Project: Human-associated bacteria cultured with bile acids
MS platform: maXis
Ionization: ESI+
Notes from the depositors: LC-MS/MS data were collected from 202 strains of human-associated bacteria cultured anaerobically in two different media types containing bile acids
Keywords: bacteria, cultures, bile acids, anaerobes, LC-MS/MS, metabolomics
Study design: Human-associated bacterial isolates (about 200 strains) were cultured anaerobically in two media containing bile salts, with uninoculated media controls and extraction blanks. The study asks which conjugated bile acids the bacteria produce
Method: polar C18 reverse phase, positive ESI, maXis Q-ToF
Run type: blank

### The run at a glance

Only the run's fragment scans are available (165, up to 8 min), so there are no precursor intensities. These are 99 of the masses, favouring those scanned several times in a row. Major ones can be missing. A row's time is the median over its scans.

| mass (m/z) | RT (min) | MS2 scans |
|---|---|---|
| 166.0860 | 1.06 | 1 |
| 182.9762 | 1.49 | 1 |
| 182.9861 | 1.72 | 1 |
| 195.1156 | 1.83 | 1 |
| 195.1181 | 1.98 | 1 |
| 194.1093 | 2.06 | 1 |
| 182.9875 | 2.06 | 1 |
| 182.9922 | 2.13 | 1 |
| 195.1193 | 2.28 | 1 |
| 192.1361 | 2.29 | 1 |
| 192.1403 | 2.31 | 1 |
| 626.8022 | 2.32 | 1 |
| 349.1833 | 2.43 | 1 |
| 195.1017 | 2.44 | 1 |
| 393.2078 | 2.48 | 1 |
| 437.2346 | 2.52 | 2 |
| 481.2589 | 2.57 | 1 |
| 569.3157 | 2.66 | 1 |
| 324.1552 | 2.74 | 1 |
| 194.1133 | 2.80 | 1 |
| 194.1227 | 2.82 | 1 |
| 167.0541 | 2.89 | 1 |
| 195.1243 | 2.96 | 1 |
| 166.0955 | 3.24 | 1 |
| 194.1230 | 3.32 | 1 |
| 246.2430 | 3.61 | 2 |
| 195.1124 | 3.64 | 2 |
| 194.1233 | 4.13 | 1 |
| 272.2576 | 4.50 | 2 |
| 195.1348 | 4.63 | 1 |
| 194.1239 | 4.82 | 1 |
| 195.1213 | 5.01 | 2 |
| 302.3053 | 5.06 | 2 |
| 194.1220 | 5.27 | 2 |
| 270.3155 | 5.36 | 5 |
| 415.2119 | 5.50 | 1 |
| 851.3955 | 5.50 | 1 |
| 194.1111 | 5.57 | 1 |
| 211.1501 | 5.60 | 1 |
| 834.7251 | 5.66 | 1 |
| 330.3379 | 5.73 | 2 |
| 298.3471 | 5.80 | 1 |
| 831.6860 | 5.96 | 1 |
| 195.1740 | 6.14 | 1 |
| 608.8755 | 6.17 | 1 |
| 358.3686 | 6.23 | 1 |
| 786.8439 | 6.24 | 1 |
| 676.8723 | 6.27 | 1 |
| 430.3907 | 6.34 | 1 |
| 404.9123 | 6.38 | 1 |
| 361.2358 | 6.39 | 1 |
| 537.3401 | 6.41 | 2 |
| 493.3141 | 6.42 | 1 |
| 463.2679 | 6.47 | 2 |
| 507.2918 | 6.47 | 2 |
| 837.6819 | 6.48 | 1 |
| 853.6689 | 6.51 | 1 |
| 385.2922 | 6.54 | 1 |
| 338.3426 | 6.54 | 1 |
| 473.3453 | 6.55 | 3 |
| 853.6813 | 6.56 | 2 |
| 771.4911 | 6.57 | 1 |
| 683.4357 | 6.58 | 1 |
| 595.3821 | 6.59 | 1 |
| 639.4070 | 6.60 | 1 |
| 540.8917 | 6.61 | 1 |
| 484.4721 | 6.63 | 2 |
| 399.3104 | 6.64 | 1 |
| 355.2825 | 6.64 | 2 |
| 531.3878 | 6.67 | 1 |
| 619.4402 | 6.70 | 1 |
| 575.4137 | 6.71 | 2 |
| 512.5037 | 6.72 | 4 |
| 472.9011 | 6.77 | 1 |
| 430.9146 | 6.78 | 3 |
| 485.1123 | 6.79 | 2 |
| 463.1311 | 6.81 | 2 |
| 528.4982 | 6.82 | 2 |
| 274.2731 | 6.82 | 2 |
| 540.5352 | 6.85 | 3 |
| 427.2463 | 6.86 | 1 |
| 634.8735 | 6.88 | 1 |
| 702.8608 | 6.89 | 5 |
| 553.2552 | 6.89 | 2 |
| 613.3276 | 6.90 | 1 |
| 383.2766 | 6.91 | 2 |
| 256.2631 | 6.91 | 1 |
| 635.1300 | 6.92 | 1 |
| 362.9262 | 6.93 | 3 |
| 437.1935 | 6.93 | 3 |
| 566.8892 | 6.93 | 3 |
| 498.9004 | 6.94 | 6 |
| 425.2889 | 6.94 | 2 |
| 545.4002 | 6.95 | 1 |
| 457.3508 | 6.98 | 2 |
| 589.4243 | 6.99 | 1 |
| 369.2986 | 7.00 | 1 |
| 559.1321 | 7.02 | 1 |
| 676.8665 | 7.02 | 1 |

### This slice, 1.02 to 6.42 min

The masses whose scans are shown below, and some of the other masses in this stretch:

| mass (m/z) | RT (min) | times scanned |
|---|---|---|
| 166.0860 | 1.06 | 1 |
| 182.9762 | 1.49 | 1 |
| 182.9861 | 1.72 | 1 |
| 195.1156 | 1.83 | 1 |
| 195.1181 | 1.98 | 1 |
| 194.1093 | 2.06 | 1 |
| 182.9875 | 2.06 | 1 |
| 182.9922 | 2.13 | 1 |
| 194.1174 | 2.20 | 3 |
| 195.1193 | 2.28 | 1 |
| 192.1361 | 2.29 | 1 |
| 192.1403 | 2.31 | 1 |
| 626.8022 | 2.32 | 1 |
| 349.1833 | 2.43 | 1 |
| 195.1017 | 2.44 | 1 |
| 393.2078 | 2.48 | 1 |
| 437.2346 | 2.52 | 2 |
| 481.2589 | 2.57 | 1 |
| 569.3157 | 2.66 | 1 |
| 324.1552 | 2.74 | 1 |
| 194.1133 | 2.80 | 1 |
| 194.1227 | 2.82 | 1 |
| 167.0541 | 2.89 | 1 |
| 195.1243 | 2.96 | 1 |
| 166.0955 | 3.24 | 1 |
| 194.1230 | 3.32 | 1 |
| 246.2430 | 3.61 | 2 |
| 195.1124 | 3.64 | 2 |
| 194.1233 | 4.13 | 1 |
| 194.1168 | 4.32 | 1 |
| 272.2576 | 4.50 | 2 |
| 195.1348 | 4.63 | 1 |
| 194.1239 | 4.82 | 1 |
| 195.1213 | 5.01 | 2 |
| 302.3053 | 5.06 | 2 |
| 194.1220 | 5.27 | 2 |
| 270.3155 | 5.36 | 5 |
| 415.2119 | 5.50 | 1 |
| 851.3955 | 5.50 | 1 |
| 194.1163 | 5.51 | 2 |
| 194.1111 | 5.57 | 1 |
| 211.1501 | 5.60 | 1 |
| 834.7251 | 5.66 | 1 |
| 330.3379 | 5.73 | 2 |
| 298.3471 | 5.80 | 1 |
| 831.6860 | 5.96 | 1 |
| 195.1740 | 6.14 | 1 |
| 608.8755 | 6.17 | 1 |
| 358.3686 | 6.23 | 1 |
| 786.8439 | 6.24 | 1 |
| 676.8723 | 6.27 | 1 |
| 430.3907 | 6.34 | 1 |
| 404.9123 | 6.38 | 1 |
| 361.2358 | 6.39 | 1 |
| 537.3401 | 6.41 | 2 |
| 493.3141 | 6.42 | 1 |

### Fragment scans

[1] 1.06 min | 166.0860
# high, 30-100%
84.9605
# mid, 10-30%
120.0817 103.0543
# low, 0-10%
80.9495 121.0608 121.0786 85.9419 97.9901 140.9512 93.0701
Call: Composition C9H12NO2+; not identified further. This scan alone may not settle the call. Some main peaks are unassigned, so the spectrum may be mixed.

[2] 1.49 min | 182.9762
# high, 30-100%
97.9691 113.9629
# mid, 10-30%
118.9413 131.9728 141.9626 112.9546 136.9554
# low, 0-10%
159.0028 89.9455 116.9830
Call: Reads as inorganic or metal-containing ion. Estimated probability 0.80.

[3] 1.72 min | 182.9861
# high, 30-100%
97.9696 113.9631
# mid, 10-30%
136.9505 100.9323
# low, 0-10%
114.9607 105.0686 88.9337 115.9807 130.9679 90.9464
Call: Reads as inorganic or metal-containing ion. Estimated probability 0.80.

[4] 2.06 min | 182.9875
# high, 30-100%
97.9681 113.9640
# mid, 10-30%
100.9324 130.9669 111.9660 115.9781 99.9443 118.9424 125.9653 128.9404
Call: Reads as inorganic or metal-containing ion. Estimated probability 0.65.

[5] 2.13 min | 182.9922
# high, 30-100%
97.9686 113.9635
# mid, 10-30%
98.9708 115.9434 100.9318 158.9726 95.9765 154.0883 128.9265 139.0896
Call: Reads as inorganic or metal-containing ion. Estimated probability 0.65.

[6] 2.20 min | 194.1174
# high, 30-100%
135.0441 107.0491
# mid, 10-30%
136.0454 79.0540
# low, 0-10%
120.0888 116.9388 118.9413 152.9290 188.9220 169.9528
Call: Composition C11H16NO2+; not identified further. This scan alone may not settle the call. Estimated probability 0.97.
Peaks: 79.0540 C6H7+ loss of C5H9NO2 | 107.0491 C7H7O+ loss of C4H9NO | 135.0441 C8H7O2+ loss of C3H9N

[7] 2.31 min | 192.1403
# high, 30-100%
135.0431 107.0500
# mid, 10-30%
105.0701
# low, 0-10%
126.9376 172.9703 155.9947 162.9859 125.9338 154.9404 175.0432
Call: Fragments with one fitting formula: 107.0500 C7H7O+, 105.0701 C8H9+.

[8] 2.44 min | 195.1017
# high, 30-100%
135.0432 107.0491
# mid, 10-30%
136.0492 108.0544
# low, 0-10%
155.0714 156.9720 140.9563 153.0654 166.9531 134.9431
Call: Likely formula C11H14O3 ([M+H]+, ion C11H15O3+). This scan alone may not settle the call. Estimated probability 0.91.
Peaks: 107.0491 C7H7O+ loss of C4H8O2 | 135.0432 C8H7O2+ loss of C3H8O

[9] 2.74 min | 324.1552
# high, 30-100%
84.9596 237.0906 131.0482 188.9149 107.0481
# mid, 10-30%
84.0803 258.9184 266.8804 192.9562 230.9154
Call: Fragments with one fitting formula: 84.0803 C5H10N+. Commonly read as 84.0803 (lysine or pipecolate immonium), though other structures fit.

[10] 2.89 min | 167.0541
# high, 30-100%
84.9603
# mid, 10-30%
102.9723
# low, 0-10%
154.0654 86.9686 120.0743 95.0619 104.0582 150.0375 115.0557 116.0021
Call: Ion formula probably C5H11O6+. This scan alone may not settle the call. Some main peaks are unassigned, so the spectrum may be mixed.

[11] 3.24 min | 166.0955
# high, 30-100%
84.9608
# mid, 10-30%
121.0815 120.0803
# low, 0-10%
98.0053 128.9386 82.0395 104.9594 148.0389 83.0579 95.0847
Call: Fragments with one fitting formula: 120.0803 C8H10N+, 95.0847 C7H11+, 82.0395 C3H4N3+.

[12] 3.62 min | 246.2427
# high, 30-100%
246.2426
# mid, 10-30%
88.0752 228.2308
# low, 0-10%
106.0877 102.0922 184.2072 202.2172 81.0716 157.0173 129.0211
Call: Composition C14H32NO2+; not identified further. This scan alone may not settle the call. Estimated probability 0.97.
Peaks: 88.0752 C4H10NO+ loss of C10H22O | 102.0922 C5H12NO+ loss of C9H20O | 202.2172 C12H28NO+ loss of C2H4O | 228.2308 C14H30NO+ loss of H2O | 246.2426 C14H32NO2+ precursor

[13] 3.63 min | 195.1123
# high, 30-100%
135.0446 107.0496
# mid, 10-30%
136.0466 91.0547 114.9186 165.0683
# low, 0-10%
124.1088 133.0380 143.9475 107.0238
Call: Composition C10H15N2O2+; not identified further. This scan alone may not settle the call. Estimated probability 0.97.
Peaks: 91.0547 C7H7+ loss of C3H8N2O2 | 107.0238 C5H3N2O+ loss of C5H12O | 107.0496 C7H7O+ loss of C3H8N2O | 135.0446 C8H7O2+ loss of C2H8N2
Structure candidates for C10H14N2O2 [M+H]+, most likely first: 9% 4-[(2-aminoethylamino)methyl]benzoic acid, NCCNCc1ccc(C(=O)O)cc1 | 4% 2-aminoethyl 4-(aminomethyl)benzoate, NCCOC(=O)c1ccc(CN)cc1 | 87% none of these

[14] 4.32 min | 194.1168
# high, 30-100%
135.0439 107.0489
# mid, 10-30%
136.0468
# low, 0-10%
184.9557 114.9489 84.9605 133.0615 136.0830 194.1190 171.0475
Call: Composition C11H16NO2+; not identified further. This scan alone may not settle the call. Estimated probability 0.96.
Peaks: 107.0489 C7H7O+ loss of C4H9NO | 135.0439 C8H7O2+ loss of C3H9N | 194.1190 C11H16NO2+ precursor
Structure candidates, most likely first: 13% (4-carboxyphenyl)methyl-trimethylazanium, C[N+](C)(C)Cc1ccc(C(=O)O)cc1 as [M]+ | 3% 2-phenyl-2-(trimethylazaniumyl)acetate, C[N+](C)(C)C(C(=O)[O-])c1ccccc1 as [M+H]+ | 3% C[N+](C)(C)CC(=O)c1ccc(O)cc1 as [M]+ (in silico) | 81% none of these

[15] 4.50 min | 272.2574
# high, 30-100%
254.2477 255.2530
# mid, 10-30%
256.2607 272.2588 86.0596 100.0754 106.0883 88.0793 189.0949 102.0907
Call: Ion formula probably C16H34NO2+. Estimated probability 0.79.
Peaks: 86.0596 C4H8NO+ loss of C12H26O | 100.0754 C5H10NO+ loss of C11H24O | 102.0907 C5H12NO+ loss of C11H22O | 254.2477 C16H32NO+ loss of H2O | 272.2588 C16H34NO2+ precursor

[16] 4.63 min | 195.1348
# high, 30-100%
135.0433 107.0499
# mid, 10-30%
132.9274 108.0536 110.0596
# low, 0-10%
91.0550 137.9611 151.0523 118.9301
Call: Unassigned.

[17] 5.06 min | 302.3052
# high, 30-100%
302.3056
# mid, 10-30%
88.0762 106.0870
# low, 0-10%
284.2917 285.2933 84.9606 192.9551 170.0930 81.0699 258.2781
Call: Composition C18H40NO2+; not identified further. Estimated probability 0.99.
Peaks: 81.0699 C6H9+ | 88.0762 C4H10NO+ | 106.0870 C4H12NO2+ loss of C14H28 | 258.2781 C16H36NO+ loss of C2H4O | 302.3056 C18H40NO2+ precursor

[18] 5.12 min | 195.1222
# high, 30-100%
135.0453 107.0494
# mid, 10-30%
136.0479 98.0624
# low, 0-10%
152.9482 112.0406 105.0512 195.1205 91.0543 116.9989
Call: Ion formula probably C11H16NO2+. What was isolated is the M+1 isotope of that ion.

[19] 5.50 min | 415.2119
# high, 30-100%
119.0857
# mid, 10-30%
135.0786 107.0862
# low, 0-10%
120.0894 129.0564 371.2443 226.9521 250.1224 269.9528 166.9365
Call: Likely formula C24H30O6 ([M+H]+, ion C24H31O6+). Estimated probability 0.75.
Peaks: 107.0862 C8H11+ | 119.0857 C9H11+

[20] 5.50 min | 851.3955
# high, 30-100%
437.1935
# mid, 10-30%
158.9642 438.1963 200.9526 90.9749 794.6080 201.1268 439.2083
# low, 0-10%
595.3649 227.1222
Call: Comes out with scan 19, and the two masses fit one molecule, C24H30O6, as [M+H]+ there and [2M+Na]+ here. That would make the ion C48H60NaO12+.
Peaks: 201.1268 C14H17O+ | 439.2083 C24H32NaO6+

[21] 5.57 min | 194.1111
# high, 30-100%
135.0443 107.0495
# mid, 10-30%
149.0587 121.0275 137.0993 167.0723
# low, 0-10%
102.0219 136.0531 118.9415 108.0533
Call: Not annotated.

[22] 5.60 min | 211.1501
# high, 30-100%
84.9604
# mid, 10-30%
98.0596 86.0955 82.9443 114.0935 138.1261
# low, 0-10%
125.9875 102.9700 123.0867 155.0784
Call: Fragments with one fitting formula: 86.0955 C5H12N+. Commonly read as 86.0955 (leucine or isoleucine immonium), though other structures fit.

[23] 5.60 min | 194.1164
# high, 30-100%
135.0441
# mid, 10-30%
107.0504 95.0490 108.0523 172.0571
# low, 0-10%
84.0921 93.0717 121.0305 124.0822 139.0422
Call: Composition C11H16NO2+; not identified further. This scan alone may not settle the call. Estimated probability 0.95.
Peaks: 95.0490 C6H7O+ loss of C5H9NO | 135.0441 C8H7O2+ loss of C3H9N

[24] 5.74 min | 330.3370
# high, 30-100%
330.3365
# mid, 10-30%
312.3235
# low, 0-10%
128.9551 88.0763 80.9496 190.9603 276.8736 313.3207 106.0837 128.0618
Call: Ion formula probably C20H44NO2+.

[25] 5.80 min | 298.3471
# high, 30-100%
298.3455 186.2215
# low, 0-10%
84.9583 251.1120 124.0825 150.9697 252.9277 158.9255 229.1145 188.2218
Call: Ion formula probably C20H44N+.

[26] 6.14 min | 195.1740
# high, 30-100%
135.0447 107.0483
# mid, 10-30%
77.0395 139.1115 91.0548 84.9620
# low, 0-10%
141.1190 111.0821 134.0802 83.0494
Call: Likely formula C13H22O ([M+H]+, ion C13H23O+).

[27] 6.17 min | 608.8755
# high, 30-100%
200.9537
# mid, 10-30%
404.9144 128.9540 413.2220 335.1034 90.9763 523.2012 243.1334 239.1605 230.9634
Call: Reads as inorganic or metal-containing ion. This scan alone may not settle the call. Estimated probability 0.76.

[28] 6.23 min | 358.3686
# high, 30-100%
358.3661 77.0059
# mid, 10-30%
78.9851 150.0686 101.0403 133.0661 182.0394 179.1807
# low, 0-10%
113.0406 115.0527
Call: Ion formula probably C22H48NO2+.

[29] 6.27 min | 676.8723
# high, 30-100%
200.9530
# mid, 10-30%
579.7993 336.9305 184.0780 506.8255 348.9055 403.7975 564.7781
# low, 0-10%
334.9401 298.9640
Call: Reads as inorganic or metal-containing ion. Estimated probability 0.65.

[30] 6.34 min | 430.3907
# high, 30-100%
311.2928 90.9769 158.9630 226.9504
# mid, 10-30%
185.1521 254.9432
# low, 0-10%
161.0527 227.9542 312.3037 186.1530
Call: Composition C25H52NO4+; not identified further. This scan alone may not settle the call. Some main peaks are unassigned, so the spectrum may be mixed.

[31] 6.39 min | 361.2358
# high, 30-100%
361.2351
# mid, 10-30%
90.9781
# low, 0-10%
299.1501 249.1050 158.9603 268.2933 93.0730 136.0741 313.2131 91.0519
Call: Ion formula probably C20H34NaO4+. This scan alone may not settle the call.

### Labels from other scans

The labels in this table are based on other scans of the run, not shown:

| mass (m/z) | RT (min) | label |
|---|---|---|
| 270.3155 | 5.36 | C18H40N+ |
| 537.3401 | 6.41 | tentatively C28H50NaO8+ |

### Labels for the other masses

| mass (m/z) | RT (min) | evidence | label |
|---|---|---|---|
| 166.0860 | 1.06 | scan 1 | probably C9H12NO2+ (the spectrum may be mixed) |
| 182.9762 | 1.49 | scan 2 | probably an inorganic or metal-containing ion |
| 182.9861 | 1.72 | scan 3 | probably an inorganic or metal-containing ion |
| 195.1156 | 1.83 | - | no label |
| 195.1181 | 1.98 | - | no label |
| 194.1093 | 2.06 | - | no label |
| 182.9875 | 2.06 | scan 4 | probably an inorganic or metal-containing ion |
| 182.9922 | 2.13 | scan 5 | probably an inorganic or metal-containing ion |
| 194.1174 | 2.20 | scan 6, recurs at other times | probably C11H16NO2+ (perhaps background, or a peak's tail) |
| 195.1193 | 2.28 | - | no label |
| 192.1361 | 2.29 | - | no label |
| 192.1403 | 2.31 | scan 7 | no label |
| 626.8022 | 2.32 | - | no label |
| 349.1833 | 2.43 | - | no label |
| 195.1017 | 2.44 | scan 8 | probably C11H14O3 [M+H]+ |
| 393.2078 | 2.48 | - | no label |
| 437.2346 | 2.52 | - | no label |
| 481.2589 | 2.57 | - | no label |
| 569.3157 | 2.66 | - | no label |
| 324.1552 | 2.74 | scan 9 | no label |
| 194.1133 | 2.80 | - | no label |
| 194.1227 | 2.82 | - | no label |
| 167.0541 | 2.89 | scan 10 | tentatively C5H11O6+ (the spectrum may be mixed) |
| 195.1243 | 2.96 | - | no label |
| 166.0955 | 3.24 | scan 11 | no label |
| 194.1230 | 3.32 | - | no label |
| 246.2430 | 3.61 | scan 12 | probably C14H32NO2+ |
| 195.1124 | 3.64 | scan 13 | probably C10H15N2O2+ |
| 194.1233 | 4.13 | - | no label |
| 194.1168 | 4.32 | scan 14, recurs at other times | probably C11H16NO2+ (perhaps background, or a peak's tail) |
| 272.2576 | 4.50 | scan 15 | tentatively C16H34NO2+ |
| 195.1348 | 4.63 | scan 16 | no label |
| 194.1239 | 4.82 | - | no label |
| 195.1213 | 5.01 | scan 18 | perhaps an isotope peak of C11H16NO2+ |
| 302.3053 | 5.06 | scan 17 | C18H40NO2+ |
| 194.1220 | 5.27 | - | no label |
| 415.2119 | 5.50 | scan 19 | probably C24H30O6 [M+H]+ |
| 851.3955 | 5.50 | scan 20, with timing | probably [2M+Na]+ of the molecule that gives 415.2119 (C24H30O6) |
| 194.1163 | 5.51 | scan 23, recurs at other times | probably C11H16NO2+ (perhaps background, or a peak's tail) |
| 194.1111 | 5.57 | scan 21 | no label |
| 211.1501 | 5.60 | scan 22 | no label |
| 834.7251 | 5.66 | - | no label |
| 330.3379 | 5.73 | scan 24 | tentatively C20H44NO2+ |
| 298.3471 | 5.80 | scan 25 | tentatively C20H44N+ |
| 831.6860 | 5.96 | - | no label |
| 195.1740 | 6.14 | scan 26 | probably C13H22O [M+H]+ |
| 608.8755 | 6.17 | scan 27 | probably an inorganic or metal-containing ion |
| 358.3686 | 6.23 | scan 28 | tentatively C22H48NO2+ |
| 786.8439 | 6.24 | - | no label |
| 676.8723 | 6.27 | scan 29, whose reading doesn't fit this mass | no label |
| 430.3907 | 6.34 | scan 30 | probably C25H52NO4+ (the spectrum may be mixed) |
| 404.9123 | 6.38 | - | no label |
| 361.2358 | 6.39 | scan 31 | tentatively C20H34NaO4+ |
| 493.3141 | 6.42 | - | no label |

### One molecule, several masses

- At 5.50 min, 2 masses probably come from one molecule, C24H30O6: 415.2119 [M+H]+ and 851.3955 [2M+Na]+.